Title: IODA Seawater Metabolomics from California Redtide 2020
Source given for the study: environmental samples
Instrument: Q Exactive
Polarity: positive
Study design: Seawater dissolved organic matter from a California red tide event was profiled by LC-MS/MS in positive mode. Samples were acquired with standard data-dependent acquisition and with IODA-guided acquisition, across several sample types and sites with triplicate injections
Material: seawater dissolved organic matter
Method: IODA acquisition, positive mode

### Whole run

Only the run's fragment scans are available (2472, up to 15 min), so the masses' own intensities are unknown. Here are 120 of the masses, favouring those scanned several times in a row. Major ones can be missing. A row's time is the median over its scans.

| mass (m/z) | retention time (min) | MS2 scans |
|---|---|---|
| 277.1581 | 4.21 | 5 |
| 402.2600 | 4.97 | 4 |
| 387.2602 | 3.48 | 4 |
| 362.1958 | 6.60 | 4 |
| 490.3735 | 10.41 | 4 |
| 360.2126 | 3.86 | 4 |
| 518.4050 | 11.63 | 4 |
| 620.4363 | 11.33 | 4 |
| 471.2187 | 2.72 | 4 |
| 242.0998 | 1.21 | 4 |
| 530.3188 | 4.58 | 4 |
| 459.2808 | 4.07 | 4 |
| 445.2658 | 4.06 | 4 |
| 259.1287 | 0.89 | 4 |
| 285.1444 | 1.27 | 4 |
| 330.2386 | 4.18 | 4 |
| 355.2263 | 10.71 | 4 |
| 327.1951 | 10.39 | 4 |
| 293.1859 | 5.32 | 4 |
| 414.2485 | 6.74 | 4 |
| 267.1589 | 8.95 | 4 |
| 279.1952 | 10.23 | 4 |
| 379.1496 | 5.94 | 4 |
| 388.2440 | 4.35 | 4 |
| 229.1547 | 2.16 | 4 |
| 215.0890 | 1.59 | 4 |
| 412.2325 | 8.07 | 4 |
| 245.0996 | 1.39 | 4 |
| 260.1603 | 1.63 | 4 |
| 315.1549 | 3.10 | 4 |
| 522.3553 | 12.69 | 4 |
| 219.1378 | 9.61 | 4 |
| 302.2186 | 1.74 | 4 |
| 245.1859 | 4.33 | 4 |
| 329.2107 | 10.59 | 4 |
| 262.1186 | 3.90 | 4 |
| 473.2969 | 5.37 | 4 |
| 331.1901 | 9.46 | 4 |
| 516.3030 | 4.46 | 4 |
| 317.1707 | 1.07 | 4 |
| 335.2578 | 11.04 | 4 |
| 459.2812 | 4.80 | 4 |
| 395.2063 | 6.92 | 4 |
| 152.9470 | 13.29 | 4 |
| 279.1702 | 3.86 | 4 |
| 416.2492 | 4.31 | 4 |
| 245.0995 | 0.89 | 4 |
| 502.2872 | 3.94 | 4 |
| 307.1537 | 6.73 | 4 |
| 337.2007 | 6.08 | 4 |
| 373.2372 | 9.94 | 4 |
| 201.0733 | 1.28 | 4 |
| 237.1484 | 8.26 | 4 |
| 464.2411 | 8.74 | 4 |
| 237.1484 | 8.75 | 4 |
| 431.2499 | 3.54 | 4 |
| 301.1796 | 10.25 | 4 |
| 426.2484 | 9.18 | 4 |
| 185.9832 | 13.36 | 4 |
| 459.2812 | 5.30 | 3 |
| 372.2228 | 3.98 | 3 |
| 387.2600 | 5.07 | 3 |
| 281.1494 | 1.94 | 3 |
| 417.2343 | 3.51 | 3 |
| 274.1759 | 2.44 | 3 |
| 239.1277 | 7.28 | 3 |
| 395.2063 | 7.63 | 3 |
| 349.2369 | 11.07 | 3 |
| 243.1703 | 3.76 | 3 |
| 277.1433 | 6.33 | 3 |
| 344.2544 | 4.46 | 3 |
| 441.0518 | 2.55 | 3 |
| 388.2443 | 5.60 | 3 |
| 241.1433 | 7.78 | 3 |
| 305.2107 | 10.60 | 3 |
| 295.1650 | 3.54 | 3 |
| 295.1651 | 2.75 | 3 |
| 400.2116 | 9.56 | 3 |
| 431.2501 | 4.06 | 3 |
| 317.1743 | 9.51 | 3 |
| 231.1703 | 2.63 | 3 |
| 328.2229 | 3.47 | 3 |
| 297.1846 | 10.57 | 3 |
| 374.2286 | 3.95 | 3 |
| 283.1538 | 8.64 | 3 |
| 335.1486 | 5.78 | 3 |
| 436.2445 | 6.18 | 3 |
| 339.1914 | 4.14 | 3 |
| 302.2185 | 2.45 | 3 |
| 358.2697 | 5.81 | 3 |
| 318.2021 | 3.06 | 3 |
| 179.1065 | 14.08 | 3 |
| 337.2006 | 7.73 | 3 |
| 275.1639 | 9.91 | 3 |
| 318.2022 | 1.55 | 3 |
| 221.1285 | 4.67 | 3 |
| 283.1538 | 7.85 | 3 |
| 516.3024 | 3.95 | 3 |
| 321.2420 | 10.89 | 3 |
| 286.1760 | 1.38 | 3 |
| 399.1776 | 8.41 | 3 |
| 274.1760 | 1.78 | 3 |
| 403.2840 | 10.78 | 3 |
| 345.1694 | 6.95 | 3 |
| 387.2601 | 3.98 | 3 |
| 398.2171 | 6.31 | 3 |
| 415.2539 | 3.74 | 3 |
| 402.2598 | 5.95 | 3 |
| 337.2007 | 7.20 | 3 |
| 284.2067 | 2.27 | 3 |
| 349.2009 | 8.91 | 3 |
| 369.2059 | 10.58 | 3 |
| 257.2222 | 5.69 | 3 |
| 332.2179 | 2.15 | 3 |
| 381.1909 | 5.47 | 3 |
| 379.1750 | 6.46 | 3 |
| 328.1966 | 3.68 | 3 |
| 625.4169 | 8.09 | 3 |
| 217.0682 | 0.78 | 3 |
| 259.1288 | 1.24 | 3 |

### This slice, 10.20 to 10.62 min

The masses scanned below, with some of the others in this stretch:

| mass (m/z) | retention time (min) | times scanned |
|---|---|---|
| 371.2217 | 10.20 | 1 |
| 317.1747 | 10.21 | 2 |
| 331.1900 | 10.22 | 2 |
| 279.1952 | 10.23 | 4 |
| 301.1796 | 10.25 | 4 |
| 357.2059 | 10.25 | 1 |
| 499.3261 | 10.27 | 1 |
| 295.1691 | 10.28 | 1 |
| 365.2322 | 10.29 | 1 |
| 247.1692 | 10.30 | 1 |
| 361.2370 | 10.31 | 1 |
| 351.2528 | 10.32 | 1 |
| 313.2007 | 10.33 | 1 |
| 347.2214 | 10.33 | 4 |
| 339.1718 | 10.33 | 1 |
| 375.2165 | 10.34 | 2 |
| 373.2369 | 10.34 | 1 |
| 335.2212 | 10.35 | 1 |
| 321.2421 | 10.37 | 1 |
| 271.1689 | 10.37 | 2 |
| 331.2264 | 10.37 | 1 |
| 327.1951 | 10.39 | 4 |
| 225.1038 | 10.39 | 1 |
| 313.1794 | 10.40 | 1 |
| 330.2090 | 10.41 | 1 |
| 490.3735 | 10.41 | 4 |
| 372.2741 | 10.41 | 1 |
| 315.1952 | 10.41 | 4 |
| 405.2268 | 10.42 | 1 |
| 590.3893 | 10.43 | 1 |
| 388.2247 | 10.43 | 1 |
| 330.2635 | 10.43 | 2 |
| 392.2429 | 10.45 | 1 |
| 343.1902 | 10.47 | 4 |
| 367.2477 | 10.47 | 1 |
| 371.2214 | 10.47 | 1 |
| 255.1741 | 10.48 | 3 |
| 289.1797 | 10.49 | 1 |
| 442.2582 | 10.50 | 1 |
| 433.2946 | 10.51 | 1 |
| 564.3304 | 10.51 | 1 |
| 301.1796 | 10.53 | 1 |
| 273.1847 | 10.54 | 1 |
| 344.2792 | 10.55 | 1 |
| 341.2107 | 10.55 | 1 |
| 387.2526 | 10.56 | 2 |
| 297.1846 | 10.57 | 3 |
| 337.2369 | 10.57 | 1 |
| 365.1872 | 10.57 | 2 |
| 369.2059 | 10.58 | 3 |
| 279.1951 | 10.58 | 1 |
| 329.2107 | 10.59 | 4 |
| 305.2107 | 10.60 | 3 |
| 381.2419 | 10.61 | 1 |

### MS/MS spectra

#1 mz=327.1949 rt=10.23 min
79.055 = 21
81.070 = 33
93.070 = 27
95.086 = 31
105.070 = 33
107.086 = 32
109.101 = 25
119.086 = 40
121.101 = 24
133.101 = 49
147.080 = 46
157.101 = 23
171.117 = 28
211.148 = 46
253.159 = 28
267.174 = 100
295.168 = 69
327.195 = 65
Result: Ion formula C21H27O3+; adduct and structure open. Estimated probability 1.00.
Fragment ions: 327.195: C21H27O3+ precursor | 267.174: C19H23O+ | 253.159: C18H21O+ | 211.148: C16H19+ | 171.117: C13H15+ | 157.101: C12H13+ | 147.080: C10H11O+ | 119.086: C9H11+ | 109.101: C8H13+ | 107.086: C8H11+ | 105.070: C8H9+ | 95.086: C7H11+ | 93.070: C7H9+ | 81.070: C6H9+ | 79.055: C6H7+

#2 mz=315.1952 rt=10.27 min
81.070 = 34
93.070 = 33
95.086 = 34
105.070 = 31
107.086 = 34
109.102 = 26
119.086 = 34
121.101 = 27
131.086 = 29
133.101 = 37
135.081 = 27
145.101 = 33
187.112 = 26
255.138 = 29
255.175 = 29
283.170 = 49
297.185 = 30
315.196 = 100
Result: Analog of 9-hydroxy-1,4a-dimethyl-7-propan-2-yl-2,3,4,9,10,10a-hexahydrophenanthrene-1-carboxylic acid (CC(C)c1ccc2c(c1)C(O)CC1C(C)(C(=O)O)CCCC21C); mass difference -2.0157, -H2. Ion C20H27O3+, neutral C20H26O3. Treat the relationship as a lead only.
Fragment ions: 315.196: C20H27O3+ precursor | 187.112: C13H15O+ | 119.086: C9H11+ | 109.102: C8H13+ | 107.086: C8H11+ | 105.070: C8H9+ | 95.086: C7H11+ | 93.070: C7H9+ | 81.070: C6H9+

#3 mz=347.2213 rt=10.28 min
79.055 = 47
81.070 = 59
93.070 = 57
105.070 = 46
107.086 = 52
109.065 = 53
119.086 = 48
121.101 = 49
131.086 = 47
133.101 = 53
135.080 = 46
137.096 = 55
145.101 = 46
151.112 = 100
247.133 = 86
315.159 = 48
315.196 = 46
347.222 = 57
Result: Ion formula C21H31O4+; adduct and structure open. Estimated probability 1.00.
Fragment ions: 347.222: C21H31O4+ precursor | 315.196: C20H27O3+ | 247.133: C15H19O3+ | 151.112: C10H15O+ | 137.096: C9H13O+ | 119.086: C9H11+ | 109.065: C7H9O+ | 107.086: C8H11+ | 105.070: C8H9+ | 93.070: C7H9+ | 81.070: C6H9+ | 79.055: C6H7+

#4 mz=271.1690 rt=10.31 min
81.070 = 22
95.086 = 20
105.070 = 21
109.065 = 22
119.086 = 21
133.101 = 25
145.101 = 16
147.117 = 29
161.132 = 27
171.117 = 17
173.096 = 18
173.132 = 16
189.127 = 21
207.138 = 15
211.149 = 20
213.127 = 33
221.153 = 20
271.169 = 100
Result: Ion formula C18H23O2+; adduct and structure open. Estimated probability 1.00.
Fragment ions: 271.169: C18H23O2+ precursor | 221.153: C14H21O2+ | 213.127: C15H17O+ | 211.149: C16H19+ | 207.138: C13H19O2+ | 189.127: C13H17O+ | 173.132: C13H17+ | 173.096: C12H13O+ | 171.117: C13H15+ | 161.132: C12H17+ | 147.117: C11H15+ | 119.086: C9H11+ | 109.065: C7H9O+ | 105.070: C8H9+ | 95.086: C7H11+ | 81.070: C6H9+

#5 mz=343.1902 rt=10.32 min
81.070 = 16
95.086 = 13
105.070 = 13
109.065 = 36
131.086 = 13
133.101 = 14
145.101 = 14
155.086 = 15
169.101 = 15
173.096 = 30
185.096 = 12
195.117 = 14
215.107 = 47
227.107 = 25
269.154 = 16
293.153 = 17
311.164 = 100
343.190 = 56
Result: Ion formula C21H27O4+; adduct and structure open. Estimated probability 1.00.
Fragment ions: 343.190: C21H27O4+ precursor | 311.164: C20H23O3+ | 293.153: C20H21O2+ | 269.154: C18H21O2+ | 227.107: C15H15O2+ | 215.107: C14H15O2+ | 195.117: C15H15+ | 185.096: C13H13O+ | 173.096: C12H13O+ | 169.101: C13H13+ | 155.086: C12H11+ | 109.065: C7H9O+ | 105.070: C8H9+ | 95.086: C7H11+ | 81.070: C6H9+

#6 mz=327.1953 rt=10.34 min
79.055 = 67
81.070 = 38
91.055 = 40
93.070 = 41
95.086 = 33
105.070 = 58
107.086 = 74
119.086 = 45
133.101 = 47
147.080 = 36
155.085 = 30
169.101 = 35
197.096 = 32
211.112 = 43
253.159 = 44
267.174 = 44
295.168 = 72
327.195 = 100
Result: Ion formula C21H27O3+; adduct and structure open. Estimated probability 0.95.
Fragment ions: 327.195: C21H27O3+ precursor | 267.174: C19H23O+ | 253.159: C18H21O+ | 211.112: C15H15O+ | 197.096: C14H13O+ | 169.101: C13H13+ | 155.085: C12H11+ | 147.080: C10H11O+ | 119.086: C9H11+ | 107.086: C8H11+ | 105.070: C8H9+ | 95.086: C7H11+ | 93.070: C7H9+ | 91.055: C7H7+ | 81.070: C6H9+ | 79.055: C6H7+

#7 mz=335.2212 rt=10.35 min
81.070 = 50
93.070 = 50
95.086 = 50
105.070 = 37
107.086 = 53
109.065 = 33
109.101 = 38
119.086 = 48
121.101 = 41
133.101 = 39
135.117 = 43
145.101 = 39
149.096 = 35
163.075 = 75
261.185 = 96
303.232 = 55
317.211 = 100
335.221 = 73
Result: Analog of 8-[3-oxo-2-[(E)-pent-2-enyl]cyclopenten-1-yl]octanoic acid (CCC=CCC1=C(CCCCCCCC(=O)O)CCC1=O); mass difference +42.0106, +C2H2O. Likely C20H30O4, observed as [M+H]+. The formula is firmer than the structure.
Fragment ions: 335.221: C20H31O4+ precursor | 317.211: C20H29O3+ | 163.075: C10H11O2+ | 135.117: C10H15+ | 119.086: C9H11+ | 109.101: C8H13+ | 109.065: C7H9O+ | 107.086: C8H11+ | 105.070: C8H9+ | 95.086: C7H11+ | 93.070: C7H9+ | 81.070: C6H9+

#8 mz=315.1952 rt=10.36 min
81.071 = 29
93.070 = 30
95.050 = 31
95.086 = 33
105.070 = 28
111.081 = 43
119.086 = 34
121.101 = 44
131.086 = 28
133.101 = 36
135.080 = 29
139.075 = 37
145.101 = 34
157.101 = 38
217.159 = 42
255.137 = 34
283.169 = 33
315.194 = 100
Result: Ion formula C20H27O3+; adduct and structure open. Estimated probability 1.00.
Fragment ions: 315.194: C20H27O3+ precursor | 283.169: C19H23O2+ | 255.137: C17H19O2+ | 217.159: C15H21O+ | 157.101: C12H13+ | 139.075: C8H11O2+ | 119.086: C9H11+ | 111.081: C7H11O+ | 105.070: C8H9+ | 95.086: C7H11+ | 95.050: C6H7O+ | 93.070: C7H9+ | 81.071: C6H9+

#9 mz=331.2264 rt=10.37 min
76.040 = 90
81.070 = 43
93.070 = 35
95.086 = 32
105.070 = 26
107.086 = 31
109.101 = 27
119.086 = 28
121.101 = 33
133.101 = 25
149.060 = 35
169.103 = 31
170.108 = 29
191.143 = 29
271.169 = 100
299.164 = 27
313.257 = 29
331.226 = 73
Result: Ion formula C21H31O3+; adduct and structure open. Estimated probability 0.93.
Fragment ions: 331.226: C21H31O3+ precursor | 271.169: C18H23O2+ | 191.143: C13H19O+ | 149.060: C9H9O2+ | 119.086: C9H11+ | 109.101: C8H13+ | 107.086: C8H11+ | 105.070: C8H9+ | 95.086: C7H11+ | 93.070: C7H9+ | 81.070: C6H9+

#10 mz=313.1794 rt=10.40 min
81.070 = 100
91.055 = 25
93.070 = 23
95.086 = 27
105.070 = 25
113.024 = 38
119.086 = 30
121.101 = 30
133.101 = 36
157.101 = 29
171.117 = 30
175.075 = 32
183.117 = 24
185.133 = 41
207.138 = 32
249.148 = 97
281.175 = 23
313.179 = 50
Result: Ion formula C20H25O3+; adduct and structure open. Estimated probability 1.00.
Fragment ions: 313.179: C20H25O3+ precursor | 249.148: C15H21O3+ | 207.138: C13H19O2+ | 185.133: C14H17+ | 183.117: C14H15+ | 175.075: C11H11O2+ | 171.117: C13H15+ | 157.101: C12H13+ | 119.086: C9H11+ | 113.024: C5H5O3+ | 105.070: C8H9+ | 95.086: C7H11+ | 93.070: C7H9+ | 91.055: C7H7+ | 81.070: C6H9+

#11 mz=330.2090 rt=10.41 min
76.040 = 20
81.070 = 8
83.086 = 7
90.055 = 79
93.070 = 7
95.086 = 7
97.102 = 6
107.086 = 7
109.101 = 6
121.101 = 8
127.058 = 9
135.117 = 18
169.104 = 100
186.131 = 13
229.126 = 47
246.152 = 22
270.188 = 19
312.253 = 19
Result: C17H32NO3S+; most likely C17H31NO3S as [M+H]+. No structure assigned. Estimated probability 0.92.
Fragment ions: 270.188: C15H28NOS+ | 246.152: C12H24NO2S+ | 229.126: C12H21O2S+ | 186.131: C10H20NS+ | 169.104: C10H17S+ | 135.117: C10H15+ | 127.058: C7H11S+ | 109.101: C8H13+ | 107.086: C8H11+ | 97.102: C7H13+ | 95.086: C7H11+ | 93.070: C7H9+ | 90.055: C3H8NO2+ | 83.086: C6H11+ | 81.070: C6H9+ | 76.040: C2H6NO2+

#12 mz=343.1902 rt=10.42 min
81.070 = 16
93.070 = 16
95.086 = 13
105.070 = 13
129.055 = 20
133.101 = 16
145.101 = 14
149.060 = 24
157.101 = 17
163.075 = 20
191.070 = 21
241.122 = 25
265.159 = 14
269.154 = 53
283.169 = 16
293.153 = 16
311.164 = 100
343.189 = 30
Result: Ion formula C21H27O4+; adduct and structure open. Estimated probability 1.00.
Fragment ions: 343.189: C21H27O4+ precursor | 311.164: C20H23O3+ | 293.153: C20H21O2+ | 283.169: C19H23O2+ | 269.154: C18H21O2+ | 265.159: C19H21O+ | 241.122: C16H17O2+ | 191.070: C11H11O3+ | 163.075: C10H11O2+ | 157.101: C12H13+ | 149.060: C9H9O2+ | 129.055: C6H9O3+ | 105.070: C8H9+ | 95.086: C7H11+ | 93.070: C7H9+ | 81.070: C6H9+

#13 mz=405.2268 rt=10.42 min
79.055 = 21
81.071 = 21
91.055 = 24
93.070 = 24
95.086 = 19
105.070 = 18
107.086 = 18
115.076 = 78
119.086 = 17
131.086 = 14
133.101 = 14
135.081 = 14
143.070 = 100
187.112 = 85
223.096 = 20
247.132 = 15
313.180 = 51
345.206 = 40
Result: C23H33O6+; most likely C23H32O6 as [M+H]+. No structure assigned. Estimated probability 0.85.
Fragment ions: 345.206: C21H29O4+ | 313.180: C20H25O3+ | 247.132: C15H19O3+ | 223.096: C12H15O4+ | 187.112: C13H15O+ | 143.070: C7H11O3+ | 119.086: C9H11+ | 115.076: C6H11O2+ | 107.086: C8H11+ | 105.070: C8H9+ | 95.086: C7H11+ | 93.070: C7H9+ | 91.055: C7H7+ | 81.071: C6H9+ | 79.055: C6H7+

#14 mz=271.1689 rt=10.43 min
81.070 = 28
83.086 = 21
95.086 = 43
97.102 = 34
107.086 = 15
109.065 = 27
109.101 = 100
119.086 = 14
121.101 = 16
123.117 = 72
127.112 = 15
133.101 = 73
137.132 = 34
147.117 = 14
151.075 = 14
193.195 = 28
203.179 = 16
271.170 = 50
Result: Ion formula C18H23O2+; adduct and structure open. Estimated probability 0.98.
Fragment ions: 271.170: C18H23O2+ precursor | 151.075: C9H11O2+ | 147.117: C11H15+ | 137.132: C10H17+ | 127.112: C8H15O+ | 123.117: C9H15+ | 119.086: C9H11+ | 109.101: C8H13+ | 109.065: C7H9O+ | 107.086: C8H11+ | 97.102: C7H13+ | 95.086: C7H11+ | 83.086: C6H11+ | 81.070: C6H9+

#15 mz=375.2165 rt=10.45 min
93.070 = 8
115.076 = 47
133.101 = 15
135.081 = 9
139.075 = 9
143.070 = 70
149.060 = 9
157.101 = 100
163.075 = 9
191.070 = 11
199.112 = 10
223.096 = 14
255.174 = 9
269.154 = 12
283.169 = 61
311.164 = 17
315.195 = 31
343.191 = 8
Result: Ion formula C22H31O5+; adduct and structure open. Estimated probability 1.00.
Fragment ions: 343.191: C21H27O4+ | 315.195: C20H27O3+ | 311.164: C20H23O3+ | 283.169: C19H23O2+ | 269.154: C18H21O2+ | 255.174: C18H23O+ | 223.096: C12H15O4+ | 199.112: C14H15O+ | 191.070: C11H11O3+ | 163.075: C10H11O2+ | 157.101: C12H13+ | 149.060: C9H9O2+ | 143.070: C7H11O3+ | 139.075: C8H11O2+ | 115.076: C6H11O2+ | 93.070: C7H9+

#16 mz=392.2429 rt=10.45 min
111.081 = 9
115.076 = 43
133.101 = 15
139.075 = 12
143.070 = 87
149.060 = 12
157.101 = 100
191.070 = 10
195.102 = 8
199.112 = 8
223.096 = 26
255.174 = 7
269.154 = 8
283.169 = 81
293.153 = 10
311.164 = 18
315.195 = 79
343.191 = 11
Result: Ion formula C22H34NO5+; adduct and structure open. Estimated probability 0.98.
Fragment ions: 343.191: C21H27O4+ | 315.195: C20H27O3+ | 311.164: C20H23O3+ | 293.153: C20H21O2+ | 283.169: C19H23O2+ | 255.174: C18H23O+ | 223.096: C12H15O4+ | 199.112: C14H15O+ | 195.102: C11H15O3+ | 191.070: C11H11O3+ | 157.101: C12H13+ | 149.060: C9H9O2+ | 143.070: C7H11O3+ | 139.075: C8H11O2+ | 115.076: C6H11O2+ | 111.081: C7H11O+

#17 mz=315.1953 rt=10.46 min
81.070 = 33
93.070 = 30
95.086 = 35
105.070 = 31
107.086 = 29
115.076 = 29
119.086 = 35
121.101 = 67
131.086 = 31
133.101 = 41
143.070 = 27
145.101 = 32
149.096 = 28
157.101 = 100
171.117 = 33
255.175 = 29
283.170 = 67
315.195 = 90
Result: Ion formula C20H27O3+; adduct and structure open. Estimated probability 1.00.
Fragment ions: 315.195: C20H27O3+ precursor | 283.170: C19H23O2+ | 255.175: C18H23O+ | 171.117: C13H15+ | 157.101: C12H13+ | 143.070: C7H11O3+ | 119.086: C9H11+ | 115.076: C6H11O2+ | 107.086: C8H11+ | 105.070: C8H9+ | 95.086: C7H11+ | 93.070: C7H9+ | 81.070: C6H9+

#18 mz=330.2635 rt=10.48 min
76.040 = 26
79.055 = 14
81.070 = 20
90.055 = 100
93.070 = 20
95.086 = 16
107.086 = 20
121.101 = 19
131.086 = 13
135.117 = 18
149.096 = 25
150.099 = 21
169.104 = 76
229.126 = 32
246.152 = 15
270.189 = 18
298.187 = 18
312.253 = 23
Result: C18H36NO4+; most likely C18H35NO4 as [M+H]+. No structure assigned. Estimated probability 0.97. Class: Carboxylic acids and derivatives.
Fragment ions: 312.253: C18H34NO3+ | 135.117: C10H15+ | 107.086: C8H11+ | 95.086: C7H11+ | 93.070: C7H9+ | 90.055: C3H8NO2+ | 81.070: C6H9+ | 79.055: C6H7+ | 76.040: C2H6NO2+

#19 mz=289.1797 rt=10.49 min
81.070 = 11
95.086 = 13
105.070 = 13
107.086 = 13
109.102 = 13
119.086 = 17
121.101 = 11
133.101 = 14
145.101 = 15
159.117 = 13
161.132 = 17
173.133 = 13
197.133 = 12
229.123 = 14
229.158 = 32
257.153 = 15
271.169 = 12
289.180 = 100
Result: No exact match. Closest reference: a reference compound, CC(=O)OCC(=CC(=O)O)CCC1=C(C)CC(=O)C2C(C)(C)CCCC12C ([M+H]+ 377.2323), shifted by -88.0524 (-C4H8O2). That gives C18H24O3 ([M+H]+). The formula is firmer than the structure.
Fragment ions: 289.180: C18H25O3+ precursor | 229.158: C16H21O+ | 229.123: C15H17O2+ | 173.133: C13H17+ | 161.132: C12H17+ | 159.117: C12H15+ | 119.086: C9H11+ | 109.102: C8H13+ | 107.086: C8H11+ | 105.070: C8H9+ | 95.086: C7H11+ | 81.070: C6H9+

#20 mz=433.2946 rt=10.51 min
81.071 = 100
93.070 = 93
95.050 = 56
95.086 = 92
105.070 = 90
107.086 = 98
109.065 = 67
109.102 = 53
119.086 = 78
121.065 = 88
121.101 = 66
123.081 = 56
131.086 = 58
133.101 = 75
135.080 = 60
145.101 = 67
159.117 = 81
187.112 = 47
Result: Ion formula C26H41O5+; adduct and structure open. Estimated probability 1.00.
Fragment ions: 187.112: C13H15O+ | 159.117: C12H15+ | 123.081: C8H11O+ | 121.065: C8H9O+ | 119.086: C9H11+ | 109.102: C8H13+ | 109.065: C7H9O+ | 107.086: C8H11+ | 105.070: C8H9+ | 95.086: C7H11+ | 95.050: C6H7O+ | 93.070: C7H9+ | 81.071: C6H9+

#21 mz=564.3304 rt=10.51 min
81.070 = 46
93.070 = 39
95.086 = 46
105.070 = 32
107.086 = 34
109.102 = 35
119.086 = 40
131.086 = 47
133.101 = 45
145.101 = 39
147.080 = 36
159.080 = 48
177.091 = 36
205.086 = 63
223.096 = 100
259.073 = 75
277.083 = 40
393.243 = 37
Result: By mass alone: 119.086 C9H11+, 109.102 C8H13+, 107.086 C8H11+, 105.070 C8H9+, 95.086 C7H11+, 93.070 C7H9+. No formula scored well. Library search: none.

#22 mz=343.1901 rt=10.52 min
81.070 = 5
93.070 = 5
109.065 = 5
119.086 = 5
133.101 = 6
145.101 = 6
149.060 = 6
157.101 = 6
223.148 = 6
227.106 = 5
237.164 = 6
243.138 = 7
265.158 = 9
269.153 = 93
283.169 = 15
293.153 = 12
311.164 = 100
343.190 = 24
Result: Ion formula C21H27O4+; adduct and structure open. Estimated probability 1.00.
Fragment ions: 343.190: C21H27O4+ precursor | 311.164: C20H23O3+ | 293.153: C20H21O2+ | 283.169: C19H23O2+ | 269.153: C18H21O2+ | 265.158: C19H21O+ | 243.138: C16H19O2+ | 237.164: C18H21+ | 227.106: C15H15O2+ | 223.148: C17H19+ | 157.101: C12H13+ | 149.060: C9H9O2+ | 119.086: C9H11+ | 109.065: C7H9O+ | 93.070: C7H9+ | 81.070: C6H9+

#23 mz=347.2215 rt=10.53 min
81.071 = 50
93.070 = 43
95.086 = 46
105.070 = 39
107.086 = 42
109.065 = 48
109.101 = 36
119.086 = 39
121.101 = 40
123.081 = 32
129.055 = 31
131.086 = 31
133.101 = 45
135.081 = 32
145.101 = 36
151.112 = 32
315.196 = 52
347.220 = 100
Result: Ion formula C21H31O4+; adduct and structure open. Estimated probability 1.00.
Fragment ions: 347.220: C21H31O4+ precursor | 315.196: C20H27O3+ | 151.112: C10H15O+ | 129.055: C6H9O3+ | 123.081: C8H11O+ | 119.086: C9H11+ | 109.101: C8H13+ | 109.065: C7H9O+ | 107.086: C8H11+ | 105.070: C8H9+ | 95.086: C7H11+ | 93.070: C7H9+ | 81.071: C6H9+

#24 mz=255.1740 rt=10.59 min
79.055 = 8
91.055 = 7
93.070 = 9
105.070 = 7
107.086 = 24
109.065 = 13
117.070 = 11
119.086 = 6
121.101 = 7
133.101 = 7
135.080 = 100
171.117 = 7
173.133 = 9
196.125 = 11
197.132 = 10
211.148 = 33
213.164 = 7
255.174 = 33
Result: Ion formula C18H23O+; adduct and structure open. Estimated probability 0.99.
Fragment ions: 255.174: C18H23O+ precursor | 213.164: C16H21+ | 211.148: C16H19+ | 197.132: C15H17+ | 196.125: C15H16+• | 173.133: C13H17+ | 171.117: C13H15+ | 119.086: C9H11+ | 117.070: C9H9+ | 109.065: C7H9O+ | 107.086: C8H11+ | 105.070: C8H9+ | 93.070: C7H9+ | 91.055: C7H7+ | 79.055: C6H7+

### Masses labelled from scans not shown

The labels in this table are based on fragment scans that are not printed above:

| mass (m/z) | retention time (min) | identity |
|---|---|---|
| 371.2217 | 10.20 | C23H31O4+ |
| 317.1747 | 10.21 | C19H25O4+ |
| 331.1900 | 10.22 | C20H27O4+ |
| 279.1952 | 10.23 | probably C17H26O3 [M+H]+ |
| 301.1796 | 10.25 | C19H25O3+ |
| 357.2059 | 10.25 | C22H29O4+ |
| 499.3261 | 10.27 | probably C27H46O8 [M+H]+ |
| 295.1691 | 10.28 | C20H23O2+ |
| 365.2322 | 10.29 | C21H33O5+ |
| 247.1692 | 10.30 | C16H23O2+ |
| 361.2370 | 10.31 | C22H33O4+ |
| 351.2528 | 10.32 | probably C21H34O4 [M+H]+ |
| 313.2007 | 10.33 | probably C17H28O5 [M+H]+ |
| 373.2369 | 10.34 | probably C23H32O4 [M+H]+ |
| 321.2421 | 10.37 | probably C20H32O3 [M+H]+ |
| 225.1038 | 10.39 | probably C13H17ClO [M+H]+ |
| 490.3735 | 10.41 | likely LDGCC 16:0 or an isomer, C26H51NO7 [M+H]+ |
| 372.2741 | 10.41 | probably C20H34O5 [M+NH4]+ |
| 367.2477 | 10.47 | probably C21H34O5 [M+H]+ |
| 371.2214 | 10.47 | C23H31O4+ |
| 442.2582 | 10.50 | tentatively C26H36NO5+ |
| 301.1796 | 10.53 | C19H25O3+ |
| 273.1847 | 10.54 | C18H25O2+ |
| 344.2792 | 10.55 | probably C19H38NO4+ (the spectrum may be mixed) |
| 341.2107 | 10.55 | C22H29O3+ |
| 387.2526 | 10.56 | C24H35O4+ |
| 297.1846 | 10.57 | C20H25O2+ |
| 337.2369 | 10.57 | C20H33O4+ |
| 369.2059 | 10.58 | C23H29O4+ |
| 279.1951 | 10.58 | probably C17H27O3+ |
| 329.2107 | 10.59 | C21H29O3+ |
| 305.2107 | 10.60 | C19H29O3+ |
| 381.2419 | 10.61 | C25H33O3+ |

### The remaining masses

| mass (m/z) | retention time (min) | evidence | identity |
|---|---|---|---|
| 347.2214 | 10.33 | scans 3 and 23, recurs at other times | C21H31O4+ (perhaps background, or a peak's tail) |
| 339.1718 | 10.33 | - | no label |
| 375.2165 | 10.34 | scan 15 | C22H31O5+ |
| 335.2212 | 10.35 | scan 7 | probably C20H30O4 [M+H]+ |
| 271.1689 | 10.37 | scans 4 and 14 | C18H23O2+ |
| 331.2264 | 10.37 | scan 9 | C21H31O3+ |
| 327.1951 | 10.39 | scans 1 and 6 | C21H27O3+ |
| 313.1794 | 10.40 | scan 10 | C20H25O3+ |
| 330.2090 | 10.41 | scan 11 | probably C17H31NO3S [M+H]+ |
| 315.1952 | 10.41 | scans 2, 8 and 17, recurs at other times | C20H27O3+ (perhaps background, or a peak's tail) |
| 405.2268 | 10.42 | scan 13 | probably C23H32O6 [M+H]+ |
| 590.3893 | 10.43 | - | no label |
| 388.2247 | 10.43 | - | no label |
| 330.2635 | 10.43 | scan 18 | probably C18H35NO4 [M+H]+ |
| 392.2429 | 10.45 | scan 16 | C22H34NO5+ |
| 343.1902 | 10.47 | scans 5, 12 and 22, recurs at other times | C21H27O4+ (perhaps background, or a peak's tail) |
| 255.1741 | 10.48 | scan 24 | C18H23O+ |
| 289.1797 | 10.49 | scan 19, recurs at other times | probably C18H24O3 [M+H]+ (perhaps background, or a peak's tail) |
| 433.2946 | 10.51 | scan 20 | C26H41O5+ |
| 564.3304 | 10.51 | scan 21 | no label |
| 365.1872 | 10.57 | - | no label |